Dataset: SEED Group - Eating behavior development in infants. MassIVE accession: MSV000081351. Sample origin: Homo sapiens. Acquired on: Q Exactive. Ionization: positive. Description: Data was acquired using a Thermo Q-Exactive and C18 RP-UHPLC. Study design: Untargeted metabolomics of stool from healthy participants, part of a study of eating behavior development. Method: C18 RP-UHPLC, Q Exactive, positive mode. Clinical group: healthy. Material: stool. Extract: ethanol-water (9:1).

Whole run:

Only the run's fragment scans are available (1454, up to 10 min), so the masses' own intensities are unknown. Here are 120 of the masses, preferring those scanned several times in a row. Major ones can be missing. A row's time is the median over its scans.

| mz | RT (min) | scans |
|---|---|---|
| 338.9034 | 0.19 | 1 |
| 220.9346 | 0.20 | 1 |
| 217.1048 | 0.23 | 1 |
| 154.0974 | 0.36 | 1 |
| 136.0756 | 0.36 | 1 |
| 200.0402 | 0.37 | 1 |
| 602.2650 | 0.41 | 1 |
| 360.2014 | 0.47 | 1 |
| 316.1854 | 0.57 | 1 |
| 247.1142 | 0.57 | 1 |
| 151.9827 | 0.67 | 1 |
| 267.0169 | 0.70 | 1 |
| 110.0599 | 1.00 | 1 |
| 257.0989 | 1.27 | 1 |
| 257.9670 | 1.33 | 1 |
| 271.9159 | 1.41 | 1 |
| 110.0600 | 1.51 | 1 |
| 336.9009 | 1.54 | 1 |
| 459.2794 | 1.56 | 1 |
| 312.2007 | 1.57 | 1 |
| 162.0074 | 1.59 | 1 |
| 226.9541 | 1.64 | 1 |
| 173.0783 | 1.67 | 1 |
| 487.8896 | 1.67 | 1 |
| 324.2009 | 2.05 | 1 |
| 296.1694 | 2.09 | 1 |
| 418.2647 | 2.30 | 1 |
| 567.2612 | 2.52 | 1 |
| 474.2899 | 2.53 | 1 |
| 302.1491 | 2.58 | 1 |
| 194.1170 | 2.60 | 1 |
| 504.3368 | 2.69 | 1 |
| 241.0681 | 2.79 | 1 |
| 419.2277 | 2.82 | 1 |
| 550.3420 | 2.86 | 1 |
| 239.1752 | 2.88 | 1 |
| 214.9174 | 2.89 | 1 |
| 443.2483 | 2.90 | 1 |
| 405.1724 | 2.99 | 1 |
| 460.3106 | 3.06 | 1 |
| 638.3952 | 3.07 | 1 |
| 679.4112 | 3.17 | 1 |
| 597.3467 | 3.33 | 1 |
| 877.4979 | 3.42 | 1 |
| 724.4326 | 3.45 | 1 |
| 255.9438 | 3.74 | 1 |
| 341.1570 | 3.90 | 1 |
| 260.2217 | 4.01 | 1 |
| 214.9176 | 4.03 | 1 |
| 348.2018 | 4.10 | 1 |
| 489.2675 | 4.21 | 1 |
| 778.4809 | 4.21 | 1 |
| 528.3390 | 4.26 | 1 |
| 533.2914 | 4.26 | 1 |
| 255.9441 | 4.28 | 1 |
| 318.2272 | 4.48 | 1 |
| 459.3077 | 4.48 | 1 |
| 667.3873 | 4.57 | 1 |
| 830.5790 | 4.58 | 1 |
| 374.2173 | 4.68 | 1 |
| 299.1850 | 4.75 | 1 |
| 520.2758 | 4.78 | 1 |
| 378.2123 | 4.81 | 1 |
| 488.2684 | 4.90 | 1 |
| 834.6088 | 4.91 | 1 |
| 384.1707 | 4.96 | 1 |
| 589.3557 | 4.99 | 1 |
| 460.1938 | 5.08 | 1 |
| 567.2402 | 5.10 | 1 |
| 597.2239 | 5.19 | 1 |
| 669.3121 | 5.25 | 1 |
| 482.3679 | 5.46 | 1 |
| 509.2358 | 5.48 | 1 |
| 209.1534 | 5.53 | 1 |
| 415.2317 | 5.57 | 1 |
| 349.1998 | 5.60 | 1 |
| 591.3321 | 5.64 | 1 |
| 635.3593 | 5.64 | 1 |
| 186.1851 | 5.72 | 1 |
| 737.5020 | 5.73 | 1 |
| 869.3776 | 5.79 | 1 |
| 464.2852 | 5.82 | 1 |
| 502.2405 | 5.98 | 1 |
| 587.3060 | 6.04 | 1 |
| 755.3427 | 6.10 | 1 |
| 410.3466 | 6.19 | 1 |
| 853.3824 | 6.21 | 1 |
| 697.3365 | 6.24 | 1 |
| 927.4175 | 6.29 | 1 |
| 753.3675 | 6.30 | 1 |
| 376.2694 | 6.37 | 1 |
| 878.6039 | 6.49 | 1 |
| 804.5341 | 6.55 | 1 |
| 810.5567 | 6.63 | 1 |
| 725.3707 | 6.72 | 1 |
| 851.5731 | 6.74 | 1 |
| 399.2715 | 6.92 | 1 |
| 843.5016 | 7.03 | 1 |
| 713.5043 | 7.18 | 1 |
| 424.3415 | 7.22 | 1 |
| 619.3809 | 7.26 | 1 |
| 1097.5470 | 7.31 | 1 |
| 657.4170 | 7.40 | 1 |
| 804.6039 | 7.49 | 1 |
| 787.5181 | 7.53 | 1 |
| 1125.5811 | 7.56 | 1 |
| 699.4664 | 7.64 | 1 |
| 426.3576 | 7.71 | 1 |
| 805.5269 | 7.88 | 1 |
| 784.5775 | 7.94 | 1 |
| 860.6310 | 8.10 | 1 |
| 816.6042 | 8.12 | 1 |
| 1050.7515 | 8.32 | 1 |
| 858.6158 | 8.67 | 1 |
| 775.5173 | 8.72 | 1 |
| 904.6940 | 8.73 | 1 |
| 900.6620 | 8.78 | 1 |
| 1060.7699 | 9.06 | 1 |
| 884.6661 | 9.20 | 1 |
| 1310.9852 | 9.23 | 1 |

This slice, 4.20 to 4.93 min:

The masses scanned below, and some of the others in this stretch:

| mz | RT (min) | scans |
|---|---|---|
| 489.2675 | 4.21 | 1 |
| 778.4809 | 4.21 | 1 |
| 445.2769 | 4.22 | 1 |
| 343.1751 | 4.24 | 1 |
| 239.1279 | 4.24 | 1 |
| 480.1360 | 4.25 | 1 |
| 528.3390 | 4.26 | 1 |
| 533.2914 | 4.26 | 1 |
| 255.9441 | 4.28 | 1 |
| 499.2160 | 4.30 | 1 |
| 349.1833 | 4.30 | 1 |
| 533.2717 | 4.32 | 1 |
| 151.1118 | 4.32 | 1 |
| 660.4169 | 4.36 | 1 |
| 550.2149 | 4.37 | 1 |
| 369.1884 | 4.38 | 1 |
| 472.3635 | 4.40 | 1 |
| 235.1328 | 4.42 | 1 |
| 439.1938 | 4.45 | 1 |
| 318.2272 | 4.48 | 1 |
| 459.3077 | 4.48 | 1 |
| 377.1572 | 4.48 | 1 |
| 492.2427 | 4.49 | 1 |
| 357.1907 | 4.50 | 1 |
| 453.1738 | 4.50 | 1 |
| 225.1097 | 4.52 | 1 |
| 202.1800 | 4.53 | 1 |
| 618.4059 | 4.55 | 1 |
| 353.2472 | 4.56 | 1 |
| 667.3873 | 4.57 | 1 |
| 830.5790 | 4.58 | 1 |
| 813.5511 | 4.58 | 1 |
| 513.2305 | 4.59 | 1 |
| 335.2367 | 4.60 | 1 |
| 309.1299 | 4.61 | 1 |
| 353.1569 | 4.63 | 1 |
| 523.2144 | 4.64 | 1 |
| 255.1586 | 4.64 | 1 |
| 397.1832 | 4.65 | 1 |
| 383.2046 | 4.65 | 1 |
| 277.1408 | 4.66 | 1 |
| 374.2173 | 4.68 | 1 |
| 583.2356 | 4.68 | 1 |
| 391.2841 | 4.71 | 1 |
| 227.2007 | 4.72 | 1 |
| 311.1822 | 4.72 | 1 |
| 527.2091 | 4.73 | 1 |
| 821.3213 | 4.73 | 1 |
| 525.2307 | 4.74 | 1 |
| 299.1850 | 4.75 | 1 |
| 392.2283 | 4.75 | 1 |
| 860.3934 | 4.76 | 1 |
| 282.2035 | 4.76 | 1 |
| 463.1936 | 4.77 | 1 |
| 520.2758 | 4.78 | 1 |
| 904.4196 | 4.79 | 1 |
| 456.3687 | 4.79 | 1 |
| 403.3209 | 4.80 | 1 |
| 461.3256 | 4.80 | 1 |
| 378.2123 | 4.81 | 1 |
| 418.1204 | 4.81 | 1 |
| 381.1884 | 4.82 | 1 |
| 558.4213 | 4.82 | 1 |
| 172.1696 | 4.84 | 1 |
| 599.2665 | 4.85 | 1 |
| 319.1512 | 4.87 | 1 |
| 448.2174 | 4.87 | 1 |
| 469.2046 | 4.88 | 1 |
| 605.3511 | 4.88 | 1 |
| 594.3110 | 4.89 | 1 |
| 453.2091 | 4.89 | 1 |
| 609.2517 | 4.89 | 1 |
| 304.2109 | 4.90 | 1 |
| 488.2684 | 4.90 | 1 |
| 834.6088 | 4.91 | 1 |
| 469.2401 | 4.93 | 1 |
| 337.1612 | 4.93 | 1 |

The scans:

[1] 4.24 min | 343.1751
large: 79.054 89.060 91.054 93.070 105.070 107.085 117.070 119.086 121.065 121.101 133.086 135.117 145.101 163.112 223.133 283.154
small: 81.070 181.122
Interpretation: C17H27O7+; most likely C17H26O7 as [M+H]+. No structure assigned. Estimated probability 0.99.

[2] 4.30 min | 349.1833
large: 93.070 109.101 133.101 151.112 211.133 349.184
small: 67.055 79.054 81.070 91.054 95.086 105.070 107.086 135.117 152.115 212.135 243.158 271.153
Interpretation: Likely heptaethylene glycol, OCCOCCOCCOCCOCCOCCOCCO (C14H30O8, [M+Na]+). This ion alone may not settle the call. Estimated probability 0.73.

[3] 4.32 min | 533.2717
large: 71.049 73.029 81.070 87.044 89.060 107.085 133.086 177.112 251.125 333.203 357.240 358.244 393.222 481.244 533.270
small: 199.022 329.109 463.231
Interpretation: C27H42NaO9+; most likely C27H42O9 as [M+Na]+. No structure assigned. Estimated probability 0.92.

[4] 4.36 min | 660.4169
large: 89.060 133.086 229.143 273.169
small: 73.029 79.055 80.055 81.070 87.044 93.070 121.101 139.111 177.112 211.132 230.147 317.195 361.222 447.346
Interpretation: C30H62NO14+; most likely C30H58O14 as [M+NH4]+. No structure assigned. Estimated probability 0.97.
Structure candidates for C30H58O14 [M+NH4]+, most likely first: 11% O=C(CCCCCCCCC(=O)OCCOCCOCCOCCOCCO)OCCOCCOCCOCCOCCO (in silico); 5% O=C(O)CCCCCCCCC(=O)OCCOCCOCCOCCOCCOCCOCCOCCOCCOCCO (in silico); 84% other

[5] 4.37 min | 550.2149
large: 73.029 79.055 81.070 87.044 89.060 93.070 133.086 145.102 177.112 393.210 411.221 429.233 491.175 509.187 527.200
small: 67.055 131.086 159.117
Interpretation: By mass alone: 89.060 C4H9O2+, 87.044 C4H7O2+, 81.070 C6H9+, 79.055 C6H7+, 73.029 C3H5O2+. Often a marker: 89.060 (polyethylene glycol unit); isomers are possible. Formula candidates: C23H36NO14+, score 0.19. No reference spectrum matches.

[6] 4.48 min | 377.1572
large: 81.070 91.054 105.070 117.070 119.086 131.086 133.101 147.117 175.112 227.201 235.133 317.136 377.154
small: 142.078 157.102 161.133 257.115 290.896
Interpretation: Neutral losses: C2H4O2 to 317.136. By mass alone: 147.117 C11H15+, 131.086 C10H11+, 119.086 C9H11+, 105.070 C8H9+, 91.054 C7H7+. Often a marker: 91.054 (benzyl or tropylium); isomers are possible. Formula candidates: C18H26NaO7+, score 0.13. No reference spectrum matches.

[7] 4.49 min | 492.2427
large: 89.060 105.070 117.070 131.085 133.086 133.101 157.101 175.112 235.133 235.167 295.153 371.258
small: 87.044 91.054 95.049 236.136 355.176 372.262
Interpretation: C22H38NO11+; most likely C22H34O11 as [M+NH4]+. No structure assigned. Estimated probability 0.97.

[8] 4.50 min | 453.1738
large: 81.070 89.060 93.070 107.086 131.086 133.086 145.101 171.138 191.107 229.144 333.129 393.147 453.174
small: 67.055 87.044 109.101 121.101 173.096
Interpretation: C20H30NaO10+; most likely C20H30O10 as [M+Na]+. No structure assigned. Estimated probability 0.91.
Structure candidates for C20H30O10 [M+Na]+, most likely first: 23% CC(=O)OC(C)CC(CC(CC1CC(OC(C)=O)CC(=O)O1)OC(C)=O)OC(C)=O; 77% other

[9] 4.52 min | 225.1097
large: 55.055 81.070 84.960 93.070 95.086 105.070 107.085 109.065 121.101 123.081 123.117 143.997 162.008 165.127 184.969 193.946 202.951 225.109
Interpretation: Best ion formula, uncertain: C10H18NaO4+. This spectrum alone may not be enough to confirm it. Much of the strong signal is not assigned to this ion.

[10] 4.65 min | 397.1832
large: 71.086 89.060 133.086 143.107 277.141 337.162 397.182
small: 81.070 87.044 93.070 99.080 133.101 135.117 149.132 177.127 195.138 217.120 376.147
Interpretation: C18H30NaO8+; most likely C18H30O8 as [M+Na]+. No structure assigned. Estimated probability 0.97.

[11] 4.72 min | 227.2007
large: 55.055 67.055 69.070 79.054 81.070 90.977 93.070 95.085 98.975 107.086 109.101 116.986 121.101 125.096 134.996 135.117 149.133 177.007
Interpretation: By mass alone: 109.101 C8H13+, 95.085 C7H11+, 81.070 C6H9+, 69.070 C5H9+, 67.055 C5H7+. No confident formula. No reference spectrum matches.

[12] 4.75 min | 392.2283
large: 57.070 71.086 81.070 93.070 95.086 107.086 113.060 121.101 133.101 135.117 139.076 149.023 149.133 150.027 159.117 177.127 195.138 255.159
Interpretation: C18H34NO8+; most likely C18H30O8 as [M+NH4]+. No structure assigned. Estimated probability 1.00. Class: Carboxylic acids and derivatives.

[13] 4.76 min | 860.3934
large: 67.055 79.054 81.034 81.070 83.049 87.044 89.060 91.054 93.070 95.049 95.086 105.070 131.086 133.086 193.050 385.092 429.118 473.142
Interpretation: C40H62NO19+; most likely C40H58O19 as [M+NH4]+. No structure assigned. Estimated probability 0.78.

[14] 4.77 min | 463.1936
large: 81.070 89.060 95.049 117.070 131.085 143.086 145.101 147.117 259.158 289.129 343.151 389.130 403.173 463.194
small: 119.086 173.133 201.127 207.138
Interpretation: C22H32NaO9+; most likely C22H32O9 as [M+Na]+. No structure assigned. Estimated probability 0.92.

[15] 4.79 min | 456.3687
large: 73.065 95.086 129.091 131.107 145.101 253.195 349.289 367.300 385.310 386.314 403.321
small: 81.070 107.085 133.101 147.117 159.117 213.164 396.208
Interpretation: [M+NH4]+ of C26H46O5; a weak lead is CC(O)C(O)CCC(C)C1CCC2C3C(O)CC4CC(O)CCC4(C)C3CC(O)C12C or something close to it. Estimated probability 0.52. Class: Steroids and steroid derivatives.
Structure candidates for C26H46O5 [M+NH4]+, most likely first: 22% CC(O)C(O)CCC(C)C1CCC2C3C(O)CC4CC(O)CCC4(C)C3CC(O)C12C; 13% CC(CCC(O)CCO)C1CCC2C3C(O)CC4CC(O)CCC4(C)C3CC(O)C12C; 65% other

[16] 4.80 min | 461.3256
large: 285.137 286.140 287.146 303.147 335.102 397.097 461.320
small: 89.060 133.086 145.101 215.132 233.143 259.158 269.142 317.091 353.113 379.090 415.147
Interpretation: Comes out with scan 15, and together they fit one molecule, C26H46O5, as [M+NH4]+ there and [M+Na]+ here. The ion is then C26H46NaO5+.

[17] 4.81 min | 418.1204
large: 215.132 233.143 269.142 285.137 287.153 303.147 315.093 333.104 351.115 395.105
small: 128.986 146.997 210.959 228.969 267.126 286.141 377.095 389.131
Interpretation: Reads as metal adduct ion. Estimated probability 0.57.

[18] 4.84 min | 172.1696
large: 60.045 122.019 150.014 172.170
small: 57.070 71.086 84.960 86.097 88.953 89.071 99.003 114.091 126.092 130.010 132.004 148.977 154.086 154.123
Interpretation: C10H22NO+; most likely C10H21NO as [M+H]+. No structure assigned.

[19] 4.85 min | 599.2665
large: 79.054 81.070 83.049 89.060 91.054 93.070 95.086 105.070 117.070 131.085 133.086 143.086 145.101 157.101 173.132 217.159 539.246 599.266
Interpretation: Neutral losses: C2H4O2 to 539.246. C27H44NaO13+; most likely C27H44O13 as [M+Na]+. No structure assigned. This ion alone may not settle the call. Estimated probability 0.72.

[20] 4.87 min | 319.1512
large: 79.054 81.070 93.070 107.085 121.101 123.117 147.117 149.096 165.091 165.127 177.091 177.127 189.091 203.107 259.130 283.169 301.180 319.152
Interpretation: Neutral losses: C2H4O2 to 259.130. C16H24NaO5+; most likely C16H24O5 as [M+Na]+. No structure assigned. Estimated probability 0.88.

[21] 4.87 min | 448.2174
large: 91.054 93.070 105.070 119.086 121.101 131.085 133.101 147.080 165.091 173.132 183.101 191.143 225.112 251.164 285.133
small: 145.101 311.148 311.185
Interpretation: C20H34NO10+; most likely C20H30O10 as [M+NH4]+. No structure assigned. Estimated probability 0.81.
Structure candidates for C20H30O10 [M+NH4]+, most likely first: 29% CC(=O)OC(C)CC(CC(CC1CC(OC(C)=O)CC(=O)O1)OC(C)=O)OC(C)=O; 3% CC(=O)OCC1C(COC(C)=O)C(COC(C)=O)C(COC(C)=O)C1COC(C)=O; 68% other

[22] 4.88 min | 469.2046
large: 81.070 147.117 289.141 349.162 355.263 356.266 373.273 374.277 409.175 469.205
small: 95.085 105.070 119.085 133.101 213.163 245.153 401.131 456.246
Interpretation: Neutral losses: C6H12O6 to 289.141. Best ion formula, uncertain: C21H34NaO10+. This scan alone may not settle the call. Much of the strong signal is not assigned to this ion.

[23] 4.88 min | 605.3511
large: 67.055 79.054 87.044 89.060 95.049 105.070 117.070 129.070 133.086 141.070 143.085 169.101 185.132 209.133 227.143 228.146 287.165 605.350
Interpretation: Best ion formula, uncertain: C28H54NaO12+. This ion alone may not settle the call. Estimated probability 0.73.

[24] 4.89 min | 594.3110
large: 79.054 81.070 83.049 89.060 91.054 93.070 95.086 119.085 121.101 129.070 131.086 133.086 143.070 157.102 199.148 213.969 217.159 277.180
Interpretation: Appears at about the same time as scan 19, and the two masses fit one molecule, C27H44O13, as [M+Na]+ there and [M+NH4]+ here. The ion is then C27H48NO13+.

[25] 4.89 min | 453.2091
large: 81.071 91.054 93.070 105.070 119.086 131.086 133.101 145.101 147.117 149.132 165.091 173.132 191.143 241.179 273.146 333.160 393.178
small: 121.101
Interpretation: Neutral losses: C6H12O6 to 273.146. C21H34NaO9+; most likely C21H34O9 as [M+Na]+. No structure assigned. This scan alone may not settle the call. Estimated probability 0.83.

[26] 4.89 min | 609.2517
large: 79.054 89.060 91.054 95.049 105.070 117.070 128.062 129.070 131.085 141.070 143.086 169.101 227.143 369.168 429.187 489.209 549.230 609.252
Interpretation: Neutral losses: C2H4O2 to 549.230, C6H12O6 to 429.187. C28H42NaO13+; most likely C28H42O13 as [M+Na]+. No structure assigned. Estimated probability 0.84.

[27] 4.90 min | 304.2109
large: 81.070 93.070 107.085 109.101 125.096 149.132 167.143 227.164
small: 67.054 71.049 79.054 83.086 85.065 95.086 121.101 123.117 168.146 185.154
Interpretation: C15H30NO5+; most likely C15H26O5 as [M+NH4]+. No structure assigned. Estimated probability 0.81.

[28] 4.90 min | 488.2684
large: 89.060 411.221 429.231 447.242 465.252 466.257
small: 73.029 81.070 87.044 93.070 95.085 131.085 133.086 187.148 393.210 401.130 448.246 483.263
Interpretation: By mass alone: 89.060 C4H9O2+, 73.029 C3H5O2+. No confident formula. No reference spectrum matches.

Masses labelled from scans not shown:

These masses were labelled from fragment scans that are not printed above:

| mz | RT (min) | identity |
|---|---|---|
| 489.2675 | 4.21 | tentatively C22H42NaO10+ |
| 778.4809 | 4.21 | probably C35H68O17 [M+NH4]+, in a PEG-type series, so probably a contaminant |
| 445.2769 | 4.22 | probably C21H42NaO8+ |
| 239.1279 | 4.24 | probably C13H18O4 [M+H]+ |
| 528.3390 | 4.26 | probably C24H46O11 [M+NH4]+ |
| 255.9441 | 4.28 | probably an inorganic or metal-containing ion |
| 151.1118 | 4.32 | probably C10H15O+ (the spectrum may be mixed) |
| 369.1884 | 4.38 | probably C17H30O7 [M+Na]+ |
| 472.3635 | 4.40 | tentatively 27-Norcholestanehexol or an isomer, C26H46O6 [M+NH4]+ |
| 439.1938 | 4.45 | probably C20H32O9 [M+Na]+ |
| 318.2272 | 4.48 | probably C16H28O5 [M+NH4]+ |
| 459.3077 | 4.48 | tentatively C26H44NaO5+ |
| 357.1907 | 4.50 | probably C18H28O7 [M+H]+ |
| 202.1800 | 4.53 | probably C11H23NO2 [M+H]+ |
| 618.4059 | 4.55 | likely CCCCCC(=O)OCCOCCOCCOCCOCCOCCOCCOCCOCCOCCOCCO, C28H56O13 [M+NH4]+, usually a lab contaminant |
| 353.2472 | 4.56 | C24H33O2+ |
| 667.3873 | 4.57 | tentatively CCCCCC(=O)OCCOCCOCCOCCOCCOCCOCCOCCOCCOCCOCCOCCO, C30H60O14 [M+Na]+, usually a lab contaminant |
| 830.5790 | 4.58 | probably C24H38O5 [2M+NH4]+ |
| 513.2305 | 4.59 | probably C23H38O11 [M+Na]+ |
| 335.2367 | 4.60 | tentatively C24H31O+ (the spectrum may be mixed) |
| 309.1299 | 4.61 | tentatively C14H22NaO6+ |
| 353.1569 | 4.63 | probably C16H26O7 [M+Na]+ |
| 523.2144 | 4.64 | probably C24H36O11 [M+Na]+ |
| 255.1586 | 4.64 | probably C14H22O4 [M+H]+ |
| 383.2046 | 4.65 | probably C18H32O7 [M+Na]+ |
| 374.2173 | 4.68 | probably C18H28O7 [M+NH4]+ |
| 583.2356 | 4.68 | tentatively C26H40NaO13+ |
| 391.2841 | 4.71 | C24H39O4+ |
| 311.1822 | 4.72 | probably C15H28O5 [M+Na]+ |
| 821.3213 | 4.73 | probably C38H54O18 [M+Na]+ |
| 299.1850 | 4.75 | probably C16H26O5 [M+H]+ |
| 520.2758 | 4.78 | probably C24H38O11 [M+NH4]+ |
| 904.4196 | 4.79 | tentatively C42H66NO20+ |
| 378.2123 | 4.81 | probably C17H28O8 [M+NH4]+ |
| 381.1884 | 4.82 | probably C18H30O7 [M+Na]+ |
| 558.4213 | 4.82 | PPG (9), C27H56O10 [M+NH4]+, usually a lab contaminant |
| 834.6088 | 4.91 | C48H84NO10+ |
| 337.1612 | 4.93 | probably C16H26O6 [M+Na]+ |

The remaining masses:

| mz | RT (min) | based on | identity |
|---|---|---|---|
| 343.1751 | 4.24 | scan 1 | probably C17H26O7 [M+H]+ |
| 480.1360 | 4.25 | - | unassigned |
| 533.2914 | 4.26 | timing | probably [M+Na]+ of the molecule that gives 528.3390 (C24H46O11) |
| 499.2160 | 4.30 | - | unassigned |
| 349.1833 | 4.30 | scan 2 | likely heptaethylene glycol, C14H30O8 [M+Na]+, usually a lab contaminant |
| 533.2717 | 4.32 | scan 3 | probably C27H42O9 [M+Na]+ |
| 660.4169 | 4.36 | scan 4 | probably C30H58O14 [M+NH4]+ |
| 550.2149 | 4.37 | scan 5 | unassigned |
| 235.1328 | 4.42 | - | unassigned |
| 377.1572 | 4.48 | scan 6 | unassigned |
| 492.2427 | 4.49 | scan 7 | probably C22H34O11 [M+NH4]+ |
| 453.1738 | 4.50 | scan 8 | probably C20H30O10 [M+Na]+ |
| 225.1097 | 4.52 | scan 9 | tentatively C10H18NaO4+ (the spectrum may be mixed) |
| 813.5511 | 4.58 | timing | probably [2M+H]+ of the molecule that gives 830.5790 (C24H38O5) |
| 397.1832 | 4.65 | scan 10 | probably C18H30O8 [M+Na]+ |
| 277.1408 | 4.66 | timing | probably [M+Na]+ of the molecule that gives 255.1586 (C14H22O4) |
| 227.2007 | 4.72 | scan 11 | unassigned |
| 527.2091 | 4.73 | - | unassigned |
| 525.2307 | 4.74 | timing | probably [M+Na]+ of the molecule that gives 520.2758 (C24H38O11) |
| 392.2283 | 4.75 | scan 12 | probably C18H30O8 [M+NH4]+ |
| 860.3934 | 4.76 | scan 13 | probably C40H58O19 [M+NH4]+ |
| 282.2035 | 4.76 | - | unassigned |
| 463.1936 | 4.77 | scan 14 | probably C22H32O9 [M+Na]+ |
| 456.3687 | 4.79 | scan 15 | tentatively CC(O)C(O)CCC(C)C1CCC2C3C(O)CC4CC(O)CCC4(C)C3CC(O)C12C or an isomer, C26H46O5 [M+NH4]+ |
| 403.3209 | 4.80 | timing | probably [M+H-2H2O]+ of the molecule that gives 456.3687 (C26H46O5) |
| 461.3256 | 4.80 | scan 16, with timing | probably [M+Na]+ of the molecule that gives 456.3687 (C26H46O5) |
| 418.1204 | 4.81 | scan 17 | probably a metal adduct ion |
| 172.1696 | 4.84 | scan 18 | probably C10H21NO [M+H]+ |
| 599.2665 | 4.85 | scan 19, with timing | probably [M+Na]+ of the molecule that gives 594.3110 (C27H44O13) |
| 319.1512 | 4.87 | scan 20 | probably C16H24O5 [M+Na]+ |
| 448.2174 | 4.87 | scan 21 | probably C20H30O10 [M+NH4]+ |
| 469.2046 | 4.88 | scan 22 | tentatively C21H34NaO10+ (the spectrum may be mixed) |
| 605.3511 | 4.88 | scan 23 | tentatively C28H54NaO12+ |
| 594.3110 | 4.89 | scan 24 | probably C27H44O13 [M+NH4]+ |
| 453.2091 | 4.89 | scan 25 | probably C21H34O9 [M+Na]+ |
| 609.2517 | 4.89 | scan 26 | probably C28H42O13 [M+Na]+ |
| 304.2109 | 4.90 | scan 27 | probably C15H26O5 [M+NH4]+ |
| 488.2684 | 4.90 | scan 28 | unassigned |
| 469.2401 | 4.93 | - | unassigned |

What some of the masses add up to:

- At 4.26 min, 2 masses probably come from one molecule, C24H46O11: 528.3390 [M+NH4]+ and 533.2914 [M+Na]+.
- At 4.58 min, 2 masses probably come from one molecule, C24H38O5: 830.5790 [2M+NH4]+ and 813.5511 [2M+H]+.
- At 4.64 min, 2 masses probably come from one molecule, C14H22O4: 255.1586 [M+H]+ and 277.1408 [M+Na]+.
- At 4.78 min, 2 masses probably come from one molecule, C24H38O11: 520.2758 [M+NH4]+ and 525.2307 [M+Na]+.
- At 4.79 min, 3 masses probably come from one molecule, tentatively CC(O)C(O)CCC(C)C1CCC2C3C(O)CC4CC(O)CCC4(C)C3CC(O)C12C or an isomer (C26H46O5): 456.3687 [M+NH4]+, 461.3256 [M+Na]+ and 403.3209 [M+H-2H2O]+.
- At 4.89 min, 2 masses probably come from one molecule, C27H44O13: 594.3110 [M+NH4]+ and 599.2665 [M+Na]+.